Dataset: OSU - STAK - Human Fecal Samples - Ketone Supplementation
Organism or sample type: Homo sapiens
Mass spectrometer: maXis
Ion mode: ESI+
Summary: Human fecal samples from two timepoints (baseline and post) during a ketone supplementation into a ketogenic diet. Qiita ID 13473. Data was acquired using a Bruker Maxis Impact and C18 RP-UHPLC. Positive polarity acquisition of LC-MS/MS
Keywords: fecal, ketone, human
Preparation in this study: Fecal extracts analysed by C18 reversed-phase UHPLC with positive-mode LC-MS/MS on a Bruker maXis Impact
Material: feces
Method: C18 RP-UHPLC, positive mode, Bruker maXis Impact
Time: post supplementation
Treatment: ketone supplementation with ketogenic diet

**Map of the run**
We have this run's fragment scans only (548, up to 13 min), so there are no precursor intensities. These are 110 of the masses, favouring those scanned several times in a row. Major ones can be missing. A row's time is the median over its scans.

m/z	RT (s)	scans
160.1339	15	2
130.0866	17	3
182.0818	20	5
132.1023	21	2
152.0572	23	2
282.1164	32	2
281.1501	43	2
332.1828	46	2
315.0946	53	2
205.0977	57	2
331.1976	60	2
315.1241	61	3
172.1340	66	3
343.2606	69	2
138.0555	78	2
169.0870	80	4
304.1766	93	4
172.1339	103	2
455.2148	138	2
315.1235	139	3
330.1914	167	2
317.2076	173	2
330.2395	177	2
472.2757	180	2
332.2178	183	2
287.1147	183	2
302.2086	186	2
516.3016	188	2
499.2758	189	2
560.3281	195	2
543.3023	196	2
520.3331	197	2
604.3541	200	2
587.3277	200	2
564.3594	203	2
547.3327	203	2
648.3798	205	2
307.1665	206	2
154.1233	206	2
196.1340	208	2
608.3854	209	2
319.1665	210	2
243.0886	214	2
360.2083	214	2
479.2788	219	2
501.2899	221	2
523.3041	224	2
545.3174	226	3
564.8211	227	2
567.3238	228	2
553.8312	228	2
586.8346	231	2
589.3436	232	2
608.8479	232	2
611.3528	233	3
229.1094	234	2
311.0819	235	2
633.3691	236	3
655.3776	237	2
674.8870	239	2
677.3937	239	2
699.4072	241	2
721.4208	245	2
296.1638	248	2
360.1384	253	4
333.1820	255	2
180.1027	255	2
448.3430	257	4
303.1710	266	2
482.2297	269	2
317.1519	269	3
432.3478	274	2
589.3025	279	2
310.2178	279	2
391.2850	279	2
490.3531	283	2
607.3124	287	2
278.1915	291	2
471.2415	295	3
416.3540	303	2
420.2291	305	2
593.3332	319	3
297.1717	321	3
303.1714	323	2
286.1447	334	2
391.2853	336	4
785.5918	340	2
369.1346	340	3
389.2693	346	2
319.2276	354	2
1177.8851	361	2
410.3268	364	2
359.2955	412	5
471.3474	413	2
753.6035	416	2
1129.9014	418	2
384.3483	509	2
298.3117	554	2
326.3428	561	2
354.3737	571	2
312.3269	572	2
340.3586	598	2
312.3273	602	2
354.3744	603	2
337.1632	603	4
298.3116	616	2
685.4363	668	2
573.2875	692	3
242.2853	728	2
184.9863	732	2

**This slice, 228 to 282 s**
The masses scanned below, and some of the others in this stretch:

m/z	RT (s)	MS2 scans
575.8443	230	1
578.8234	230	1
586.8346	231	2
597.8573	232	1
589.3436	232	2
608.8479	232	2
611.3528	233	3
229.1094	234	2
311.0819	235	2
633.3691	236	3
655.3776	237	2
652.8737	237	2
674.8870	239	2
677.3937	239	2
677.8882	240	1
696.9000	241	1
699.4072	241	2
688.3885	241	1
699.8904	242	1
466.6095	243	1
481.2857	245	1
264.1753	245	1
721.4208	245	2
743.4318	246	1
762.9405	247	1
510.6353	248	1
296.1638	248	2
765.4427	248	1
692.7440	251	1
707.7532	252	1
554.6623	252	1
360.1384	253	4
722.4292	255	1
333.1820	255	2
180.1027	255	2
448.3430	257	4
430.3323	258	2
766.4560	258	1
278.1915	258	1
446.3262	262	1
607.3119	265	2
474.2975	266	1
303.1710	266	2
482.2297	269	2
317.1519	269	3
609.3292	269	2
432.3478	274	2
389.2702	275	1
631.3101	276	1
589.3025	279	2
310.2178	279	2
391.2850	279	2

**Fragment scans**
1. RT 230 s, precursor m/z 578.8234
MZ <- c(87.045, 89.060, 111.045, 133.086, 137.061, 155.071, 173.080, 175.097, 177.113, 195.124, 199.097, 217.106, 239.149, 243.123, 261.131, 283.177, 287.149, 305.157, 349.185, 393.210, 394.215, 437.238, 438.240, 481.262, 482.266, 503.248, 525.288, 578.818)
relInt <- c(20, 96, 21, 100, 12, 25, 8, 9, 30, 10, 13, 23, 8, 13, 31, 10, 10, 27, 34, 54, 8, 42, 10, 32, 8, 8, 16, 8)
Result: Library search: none. No formula scored well. Small ions: 155.071 C8H11O3+, 89.060 C4H9O2+, 87.045 C4H7O2+. Possible markers: 89.060 (polyethylene glycol unit).

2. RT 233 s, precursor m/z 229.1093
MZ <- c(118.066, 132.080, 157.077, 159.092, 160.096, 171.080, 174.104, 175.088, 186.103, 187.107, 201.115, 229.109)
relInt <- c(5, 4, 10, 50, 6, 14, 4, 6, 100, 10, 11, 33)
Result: C12H13N4O+; most likely C12H12N4O as [M+H]+. No structure assigned. Estimated probability 0.94.
Peak formulas, by exact mass: 229.109: C12H13N4O+ precursor; 201.115: C11H13N4+ (loss of CO); 186.103: C11H12N3+ (loss of HNCO); 175.088: C10H11N2O+ (loss of C2H2N2); 174.104: C10H12N3+ (loss of C2HNO); 159.092: C10H11N2+ (loss of C2H2N2O); 157.077: C10H9N2+ (loss of C2H4N2O); 118.066: C8H8N+ (loss of C4H5N3O)

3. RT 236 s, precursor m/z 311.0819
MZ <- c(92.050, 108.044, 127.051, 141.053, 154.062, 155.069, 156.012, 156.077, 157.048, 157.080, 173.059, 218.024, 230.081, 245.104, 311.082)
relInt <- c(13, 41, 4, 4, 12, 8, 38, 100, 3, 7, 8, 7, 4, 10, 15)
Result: The ion is C12H15N4O4S+. Estimated probability 1.00.
Peak formulas, by exact mass: 311.082: C12H15N4O4S+ precursor; 245.104: C12H13N4O2+ (loss of H2O2S); 218.024: C6H8N3O4S+ (loss of C6H7N); 156.077: C6H10N3O2+ (loss of C6H5NO2S); 156.012: C6H6NO2S+ (loss of C6H9N3O2); 154.062: C6H8N3O2+ (loss of C6H7NO2S); 108.044: C6H6NO+; 92.050: C6H6N+

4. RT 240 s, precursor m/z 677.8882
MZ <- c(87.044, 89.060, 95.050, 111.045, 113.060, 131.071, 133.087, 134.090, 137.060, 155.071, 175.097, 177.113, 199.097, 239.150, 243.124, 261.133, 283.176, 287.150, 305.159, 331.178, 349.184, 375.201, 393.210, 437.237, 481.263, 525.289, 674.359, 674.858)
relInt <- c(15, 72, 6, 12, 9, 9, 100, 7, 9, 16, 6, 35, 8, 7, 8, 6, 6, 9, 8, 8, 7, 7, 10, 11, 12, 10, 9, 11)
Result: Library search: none. No formula scored well. Small ions: 89.060 C4H9O2+, 87.044 C4H7O2+. Possible markers: 89.060 (polyethylene glycol unit).

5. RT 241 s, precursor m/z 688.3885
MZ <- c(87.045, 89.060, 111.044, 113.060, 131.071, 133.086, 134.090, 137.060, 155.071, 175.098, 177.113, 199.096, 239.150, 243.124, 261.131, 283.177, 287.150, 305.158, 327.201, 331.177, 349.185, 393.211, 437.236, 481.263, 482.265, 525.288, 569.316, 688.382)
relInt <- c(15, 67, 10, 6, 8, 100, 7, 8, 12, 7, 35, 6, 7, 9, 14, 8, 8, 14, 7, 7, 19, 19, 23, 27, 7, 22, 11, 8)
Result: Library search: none. No formula scored well. Small ions: 155.071 C8H11O3+, 89.060 C4H9O2+, 87.045 C4H7O2+. Possible markers: 89.060 (polyethylene glycol unit).

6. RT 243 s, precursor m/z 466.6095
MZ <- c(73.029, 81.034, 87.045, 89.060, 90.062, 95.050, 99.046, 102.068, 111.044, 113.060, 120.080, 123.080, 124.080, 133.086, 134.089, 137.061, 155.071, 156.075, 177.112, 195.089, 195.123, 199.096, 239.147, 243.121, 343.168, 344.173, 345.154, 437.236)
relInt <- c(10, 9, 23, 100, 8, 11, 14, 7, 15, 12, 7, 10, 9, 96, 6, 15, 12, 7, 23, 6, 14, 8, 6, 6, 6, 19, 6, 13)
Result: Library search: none. No formula scored well. Small ions: 95.050 C6H7O+, 89.060 C4H9O2+, 87.045 C4H7O2+, 73.029 C3H5O2+. Possible markers: 89.060 (polyethylene glycol unit).

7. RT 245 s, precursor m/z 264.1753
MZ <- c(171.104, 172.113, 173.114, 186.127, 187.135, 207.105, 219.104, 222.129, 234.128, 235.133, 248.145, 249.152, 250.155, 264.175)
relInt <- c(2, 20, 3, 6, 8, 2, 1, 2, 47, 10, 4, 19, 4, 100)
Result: The ion is C19H22N+. Estimated probability 1.00.
Peak formulas, by exact mass: 264.175: C19H22N+ precursor; 249.152: C18H19N+•; 248.145: C18H18N+ (loss of CH4); 234.128: C17H16N+ (loss of C2H6); 187.135: C13H17N+•; 186.127: C13H16N+ (loss of C6H6); 172.113: C12H14N+ (loss of C7H8)

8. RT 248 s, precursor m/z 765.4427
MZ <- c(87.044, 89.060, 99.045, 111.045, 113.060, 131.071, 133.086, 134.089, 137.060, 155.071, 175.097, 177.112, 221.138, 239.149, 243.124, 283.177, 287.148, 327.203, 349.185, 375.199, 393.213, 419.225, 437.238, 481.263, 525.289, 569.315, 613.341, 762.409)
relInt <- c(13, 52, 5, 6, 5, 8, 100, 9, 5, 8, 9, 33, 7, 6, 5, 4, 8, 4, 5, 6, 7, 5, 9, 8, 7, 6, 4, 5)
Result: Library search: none. No formula scored well. Small ions: 89.060 C4H9O2+, 87.044 C4H7O2+. Possible markers: 89.060 (polyethylene glycol unit).

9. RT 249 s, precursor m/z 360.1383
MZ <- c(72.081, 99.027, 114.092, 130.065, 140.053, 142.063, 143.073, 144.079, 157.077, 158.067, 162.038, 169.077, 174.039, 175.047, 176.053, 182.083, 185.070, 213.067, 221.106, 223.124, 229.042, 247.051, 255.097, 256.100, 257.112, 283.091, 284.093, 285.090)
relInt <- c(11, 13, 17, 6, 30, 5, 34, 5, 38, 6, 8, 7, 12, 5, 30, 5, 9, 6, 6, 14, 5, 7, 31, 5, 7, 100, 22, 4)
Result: C18H22N3O3S+; most likely C18H21N3O3S as [M+H]+. No structure assigned. Estimated probability 0.70.
Peak formulas, by exact mass: 283.091: C16H15N2OS+ (loss of C2H7NO2); 257.112: C15H17N2S+ (loss of C3H5NO3); 255.097: C15H15N2S+ (loss of C3H7NO3); 229.042: C12H9N2OS+ (loss of C6H13NO2); 223.124: C15H15N2+ (loss of C3H7NO3S); 221.106: C15H13N2+ (loss of C3H9NO3S); 213.067: C12H9N2O2+ (loss of C6H13NOS); 176.053: C10H10NS+ (loss of C8H12N2O3); 174.039: C10H8NS+ (loss of C8H14N2O3); 169.077: C11H9N2+ (loss of C7H13NO3S); 162.038: C9H8NS+ (loss of C9H14N2O3); 157.077: C10H9N2+; 143.073: C10H9N+•; 140.053: C7H10NS+; 130.065: C9H8N+; 114.092: C6H12NO+; 99.027: C5H7S+; 72.081: C4H10N+

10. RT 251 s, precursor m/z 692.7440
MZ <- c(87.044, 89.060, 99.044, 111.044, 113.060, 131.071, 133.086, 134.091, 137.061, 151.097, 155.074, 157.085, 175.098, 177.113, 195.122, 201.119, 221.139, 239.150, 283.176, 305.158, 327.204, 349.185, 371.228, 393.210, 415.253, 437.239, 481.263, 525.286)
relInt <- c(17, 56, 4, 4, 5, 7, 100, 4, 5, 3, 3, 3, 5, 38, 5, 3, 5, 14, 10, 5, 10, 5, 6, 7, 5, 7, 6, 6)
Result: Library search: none. No formula scored well. Small ions: 89.060 C4H9O2+, 87.044 C4H7O2+. Possible markers: 89.060 (polyethylene glycol unit).

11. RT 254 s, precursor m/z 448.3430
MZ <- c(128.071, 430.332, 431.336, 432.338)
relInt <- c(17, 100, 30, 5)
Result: The ion is C27H46NO4+. Estimated probability 1.00. Class: Steroids and steroid derivatives.
Peak formulas, by exact mass: 430.332: C27H44NO3+ (loss of H2O); 128.071: C6H10NO2+

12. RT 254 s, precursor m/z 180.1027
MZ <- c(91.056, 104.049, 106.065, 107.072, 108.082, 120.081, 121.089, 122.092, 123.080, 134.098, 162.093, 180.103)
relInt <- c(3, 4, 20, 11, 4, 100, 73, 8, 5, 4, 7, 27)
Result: The ion is C10H14NO2+. Estimated probability 1.00. Class: Pyridines and derivatives.
Peak formulas, by exact mass: 180.103: C10H14NO2+ precursor; 123.080: C8H11O+ (loss of C2H3NO); 121.089: C8H11N+•; 120.081: C8H10N+ (loss of C2H4O2); 107.072: C7H9N+•; 106.065: C7H8N+ (loss of C3H6O2)

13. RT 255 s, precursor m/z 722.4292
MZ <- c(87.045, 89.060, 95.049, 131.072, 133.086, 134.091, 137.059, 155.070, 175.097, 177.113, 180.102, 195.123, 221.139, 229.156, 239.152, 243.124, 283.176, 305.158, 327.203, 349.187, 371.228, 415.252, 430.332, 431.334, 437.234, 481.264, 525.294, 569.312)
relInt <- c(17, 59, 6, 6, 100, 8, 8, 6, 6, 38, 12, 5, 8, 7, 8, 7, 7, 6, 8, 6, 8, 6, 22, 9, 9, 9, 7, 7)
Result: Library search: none. No formula scored well. Small ions: 89.060 C4H9O2+, 87.045 C4H7O2+. Possible markers: 89.060 (polyethylene glycol unit).

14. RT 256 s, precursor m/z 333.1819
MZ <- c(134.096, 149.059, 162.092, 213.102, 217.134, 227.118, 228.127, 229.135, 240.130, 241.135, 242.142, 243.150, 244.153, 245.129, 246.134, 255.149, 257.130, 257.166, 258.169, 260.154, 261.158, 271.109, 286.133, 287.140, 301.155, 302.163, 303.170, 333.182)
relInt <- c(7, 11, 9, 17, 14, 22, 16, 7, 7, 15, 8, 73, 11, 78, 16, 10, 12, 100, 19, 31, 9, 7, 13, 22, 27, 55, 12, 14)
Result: C18H25N2O4+; most likely C18H24N2O4 as [M+H]+. No structure assigned. Estimated probability 0.91.
Peak formulas, by exact mass: 333.182: C18H25N2O4+ precursor; 303.170: C17H23N2O3+ (loss of CH2O); 302.163: C17H22N2O3+•; 301.155: C17H21N2O3+ (loss of CH4O); 287.140: C16H19N2O3+ (loss of C2H6O); 286.133: C16H18N2O3+•; 271.109: C15H15N2O3+; 260.154: C15H20N2O2+•; 257.166: C16H21N2O+ (loss of C2H4O3); 257.130: C15H17N2O2+ (loss of C3H8O2); 255.149: C16H19N2O+ (loss of C2H6O3); 245.129: C14H17N2O2+ (loss of C4H8O2); 243.150: C15H19N2O+ (loss of C3H6O3); 241.135: C15H17N2O+ (loss of C3H8O3); 229.135: C14H17N2O+ (loss of C4H8O3); 228.127: C14H16N2O+•; 227.118: C14H15N2O+ (loss of C4H10O3); 217.134: C13H17N2O+ (loss of C5H8O3); 213.102: C13H13N2O+ (loss of C5H12O3); 162.092: C10H12NO+ (loss of C8H13NO3); 134.096: C9H12N+ (loss of C9H13NO4)

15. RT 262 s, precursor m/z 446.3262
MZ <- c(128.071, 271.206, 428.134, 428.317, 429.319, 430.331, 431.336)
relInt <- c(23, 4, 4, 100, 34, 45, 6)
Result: The ion is C27H44NO4+. Estimated probability 0.99. Class: Steroids and steroid derivatives.
Peak formulas, by exact mass: 428.317: C27H42NO3+ (loss of H2O); 128.071: C6H10NO2+

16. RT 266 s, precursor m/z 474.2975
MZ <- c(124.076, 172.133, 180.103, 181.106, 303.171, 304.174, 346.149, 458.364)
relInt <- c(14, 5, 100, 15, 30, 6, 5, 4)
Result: Ion formula probably C24H41N3NaO5+. Another ion of the same compound would help confirm this. Estimated probability 0.53.
Peak formulas, by exact mass: 180.103: C10H14NO2+; 172.133: C9H18NO2+; 124.076: C7H10NO+

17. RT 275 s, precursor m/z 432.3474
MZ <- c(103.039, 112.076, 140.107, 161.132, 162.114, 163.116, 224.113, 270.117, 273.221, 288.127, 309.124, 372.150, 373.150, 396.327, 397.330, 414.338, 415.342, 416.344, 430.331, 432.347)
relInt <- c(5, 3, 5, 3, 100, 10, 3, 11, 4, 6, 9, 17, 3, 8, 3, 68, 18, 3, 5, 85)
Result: The ion is C27H46NO3+. Estimated probability 0.95.
Peak formulas, by exact mass: 432.347: C27H46NO3+ precursor; 414.338: C27H44NO2+ (loss of H2O); 396.327: C27H42NO+ (loss of 2 H2O); 273.221: C19H29O+ (loss of C8H17NO2); 162.114: C7H16NO3+; 140.107: C8H14NO+; 103.039: C4H7O3+

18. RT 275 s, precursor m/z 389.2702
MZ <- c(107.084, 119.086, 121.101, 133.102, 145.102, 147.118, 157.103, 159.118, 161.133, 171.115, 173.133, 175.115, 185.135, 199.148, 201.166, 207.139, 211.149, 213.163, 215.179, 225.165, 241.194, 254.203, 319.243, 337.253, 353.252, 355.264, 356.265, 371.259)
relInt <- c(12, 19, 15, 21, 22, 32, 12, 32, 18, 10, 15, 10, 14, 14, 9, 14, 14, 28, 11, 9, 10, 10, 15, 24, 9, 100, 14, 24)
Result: The ion is C24H37O4+. Estimated probability 1.00. Class: Steroids and steroid derivatives.
Peak formulas, by exact mass: 371.259: C24H35O3+ (loss of H2O); 241.194: C18H25+ (loss of C6H12O4); 225.165: C17H21+ (loss of C7H16O4); 215.179: C16H23+ (loss of C8H14O4); 211.149: C16H19+ (loss of C8H18O4); 207.139: C13H19O2+ (loss of C11H18O2); 199.148: C15H19+ (loss of C9H18O4); 173.133: C13H17+; 161.133: C12H17+; 159.118: C12H15+; 147.118: C11H15+; 145.102: C11H13+; 133.102: C10H13+; 121.101: C9H13+; 119.086: C9H11+

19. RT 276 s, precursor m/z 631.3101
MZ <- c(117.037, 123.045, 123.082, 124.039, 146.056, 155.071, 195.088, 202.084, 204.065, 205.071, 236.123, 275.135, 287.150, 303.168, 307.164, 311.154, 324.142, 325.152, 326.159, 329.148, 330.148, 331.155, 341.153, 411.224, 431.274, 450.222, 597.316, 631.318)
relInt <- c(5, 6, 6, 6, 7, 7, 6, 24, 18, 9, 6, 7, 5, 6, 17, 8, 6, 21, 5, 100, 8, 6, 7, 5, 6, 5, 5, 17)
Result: Ion formula probably C33H44N4NaO7+. Another ion of the same compound would help confirm this. Estimated probability 0.68.
Peak formulas, by exact mass: 631.318: C33H44N4NaO7+ precursor; 324.142: C14H23NNaO6+; 236.123: C8H18N3O5+; 204.065: C11H10NO3+; 155.071: C8H11O3+; 146.056: C4H8N3O3+; 124.039: C6H6NO2+; 123.082: C8H11O+; 123.045: C7H7O2+

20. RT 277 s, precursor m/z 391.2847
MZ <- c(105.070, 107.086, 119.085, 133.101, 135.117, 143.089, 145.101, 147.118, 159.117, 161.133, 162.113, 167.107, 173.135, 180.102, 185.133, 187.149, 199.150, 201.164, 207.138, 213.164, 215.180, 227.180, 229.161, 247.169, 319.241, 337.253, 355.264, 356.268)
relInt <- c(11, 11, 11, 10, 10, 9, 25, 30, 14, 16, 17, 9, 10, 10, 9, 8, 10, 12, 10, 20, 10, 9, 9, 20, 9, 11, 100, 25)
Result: The ion is C24H39O4+. Estimated probability 1.00. Class: Steroids and steroid derivatives.
Peak formulas, by exact mass: 355.264: C24H35O2+ (loss of 2 H2O); 337.253: C24H33O+ (loss of 3 H2O); 319.241: C24H31+; 247.169: C16H23O2+ (loss of C8H16O2); 227.180: C17H23+ (loss of C7H16O4); 215.180: C16H23+ (loss of C8H16O4); 213.164: C16H21+ (loss of C8H18O4); 207.138: C13H19O2+ (loss of C11H20O2); 201.164: C15H21+ (loss of C9H18O4); 187.149: C14H19+; 185.133: C14H17+; 167.107: C10H15O2+; 161.133: C12H17+; 159.117: C12H15+; 147.118: C11H15+; 145.101: C11H13+; 135.117: C10H15+; 133.101: C10H13+; 119.085: C9H11+; 107.086: C8H11+; 105.070: C8H9+

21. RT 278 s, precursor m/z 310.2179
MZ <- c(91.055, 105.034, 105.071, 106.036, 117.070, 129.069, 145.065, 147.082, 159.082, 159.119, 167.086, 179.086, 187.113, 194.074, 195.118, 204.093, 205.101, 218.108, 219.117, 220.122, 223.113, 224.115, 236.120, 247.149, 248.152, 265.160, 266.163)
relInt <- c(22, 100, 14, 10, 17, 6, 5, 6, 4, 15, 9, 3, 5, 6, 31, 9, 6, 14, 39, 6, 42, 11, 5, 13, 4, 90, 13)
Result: The ion is C21H28NO+. Estimated probability 1.00.
Peak formulas, by exact mass: 265.160: C19H21O+ (loss of C2H7N); 247.149: C19H19+; 223.113: C16H15O+ (loss of C5H13N); 195.118: C15H15+ (loss of C6H13NO); 187.113: C13H15O+ (loss of C8H13N); 167.086: C13H11+ (loss of C8H17NO); 145.065: C10H9O+ (loss of C11H19N); 129.069: C10H9+ (loss of C11H19NO); 117.070: C9H9+ (loss of C12H19NO); 105.071: C8H9+; 105.034: C7H5O+; 91.055: C7H7+

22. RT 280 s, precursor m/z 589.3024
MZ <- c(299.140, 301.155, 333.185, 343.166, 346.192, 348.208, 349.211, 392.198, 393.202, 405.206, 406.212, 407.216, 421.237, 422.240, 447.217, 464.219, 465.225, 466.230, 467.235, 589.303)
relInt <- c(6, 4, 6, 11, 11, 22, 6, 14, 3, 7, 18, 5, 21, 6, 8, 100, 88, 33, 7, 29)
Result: C33H41N4O6+; most likely C33H40N4O6 as [M+H]+. No structure assigned. Estimated probability 0.87. Class: Tetrapyrroles and derivatives.
Structure candidates for C33H40N4O6 [M+H]+, most likely first: CC=C1C(=CC2=NC(=Cc3[nH]c(CC4NC(=O)C(CC)=C4C)c(C)c3CCC(=O)O)C(CCC(=O)O)=C2C)NC(=O)C1C (in silico): 0.13; something else: 0.87
Peak formulas, by exact mass: 589.303: C33H41N4O6+ precursor; 465.225: C28H33O6+ (loss of C5H8N4); 464.219: C26H30N3O5+ (loss of C7H11NO); 447.217: C28H31O5+ (loss of C5H10N4O); 406.212: C24H28N3O3+ (loss of C9H13NO3); 392.198: C23H26N3O3+ (loss of C10H15NO3); 348.208: C22H26N3O+; 346.192: C22H24N3O+; 343.166: C19H23N2O4+; 333.185: C23H25O2+; 301.155: C17H21N2O3+; 299.140: C17H19N2O3+

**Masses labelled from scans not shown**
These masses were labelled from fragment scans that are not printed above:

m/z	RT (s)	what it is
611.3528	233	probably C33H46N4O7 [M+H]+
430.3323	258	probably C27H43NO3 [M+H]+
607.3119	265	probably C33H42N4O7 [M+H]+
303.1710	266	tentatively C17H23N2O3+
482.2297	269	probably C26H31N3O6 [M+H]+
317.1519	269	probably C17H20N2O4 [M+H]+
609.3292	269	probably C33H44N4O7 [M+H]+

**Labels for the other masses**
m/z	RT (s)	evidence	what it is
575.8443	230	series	likely an ethoxylated polymer, one of a series 44.026 Da apart in neutral mass
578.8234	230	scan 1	unknown
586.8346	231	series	likely an ethoxylated polymer, one of a series 44.026 Da apart in neutral mass
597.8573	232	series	likely an ethoxylated polymer, one of a series 44.026 Da apart in neutral mass
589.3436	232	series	likely an ethoxylated polymer, one of a series 44.026 Da apart in neutral mass
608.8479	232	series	likely an ethoxylated polymer, one of a series 44.026 Da apart in neutral mass
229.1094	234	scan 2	probably C12H12N4O [M+H]+
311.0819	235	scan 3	C12H15N4O4S+
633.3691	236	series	likely an ethoxylated polymer, one of a series 44.026 Da apart in neutral mass
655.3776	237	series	likely an ethoxylated polymer, one of a series 44.026 Da apart in neutral mass
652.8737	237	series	likely an ethoxylated polymer, one of a series 44.026 Da apart in neutral mass
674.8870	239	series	likely an ethoxylated polymer, one of a series 44.026 Da apart in neutral mass
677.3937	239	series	likely an ethoxylated polymer, one of a series 44.026 Da apart in neutral mass
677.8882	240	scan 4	unknown
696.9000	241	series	likely an ethoxylated polymer, one of a series 44.026 Da apart in neutral mass
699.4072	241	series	likely an ethoxylated polymer, one of a series 44.026 Da apart in neutral mass
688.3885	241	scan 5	unknown
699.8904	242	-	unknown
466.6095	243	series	likely an ethoxylated polymer, one of a series 44.026 Da apart in neutral mass
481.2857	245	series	likely an ethoxylated polymer, one of a series 44.026 Da apart in neutral mass
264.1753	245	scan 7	C19H22N+
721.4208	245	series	likely an ethoxylated polymer, one of a series 44.026 Da apart in neutral mass
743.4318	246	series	likely an ethoxylated polymer, one of a series 44.026 Da apart in neutral mass
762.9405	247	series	likely an ethoxylated polymer, one of a series 44.026 Da apart in neutral mass
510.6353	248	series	likely an ethoxylated polymer, one of a series 44.026 Da apart in neutral mass
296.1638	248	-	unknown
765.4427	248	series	likely an ethoxylated polymer, one of a series 44.026 Da apart in neutral mass
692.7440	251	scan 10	unknown
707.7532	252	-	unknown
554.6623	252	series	likely an ethoxylated polymer, one of a series 44.026 Da apart in neutral mass
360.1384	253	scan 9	probably C18H21N3O3S [M+H]+
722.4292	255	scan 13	unknown
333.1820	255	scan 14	probably C18H24N2O4 [M+H]+
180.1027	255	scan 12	C10H14NO2+
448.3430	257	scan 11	C27H46NO4+
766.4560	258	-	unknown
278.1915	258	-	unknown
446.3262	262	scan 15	C27H44NO4+
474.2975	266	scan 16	tentatively C24H41N3NaO5+
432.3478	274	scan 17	C27H46NO3+
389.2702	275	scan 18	C24H37O4+
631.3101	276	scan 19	tentatively C33H44N4NaO7+
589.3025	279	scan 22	probably C33H40N4O6 [M+H]+
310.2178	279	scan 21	C21H28NO+
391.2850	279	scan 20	C24H39O4+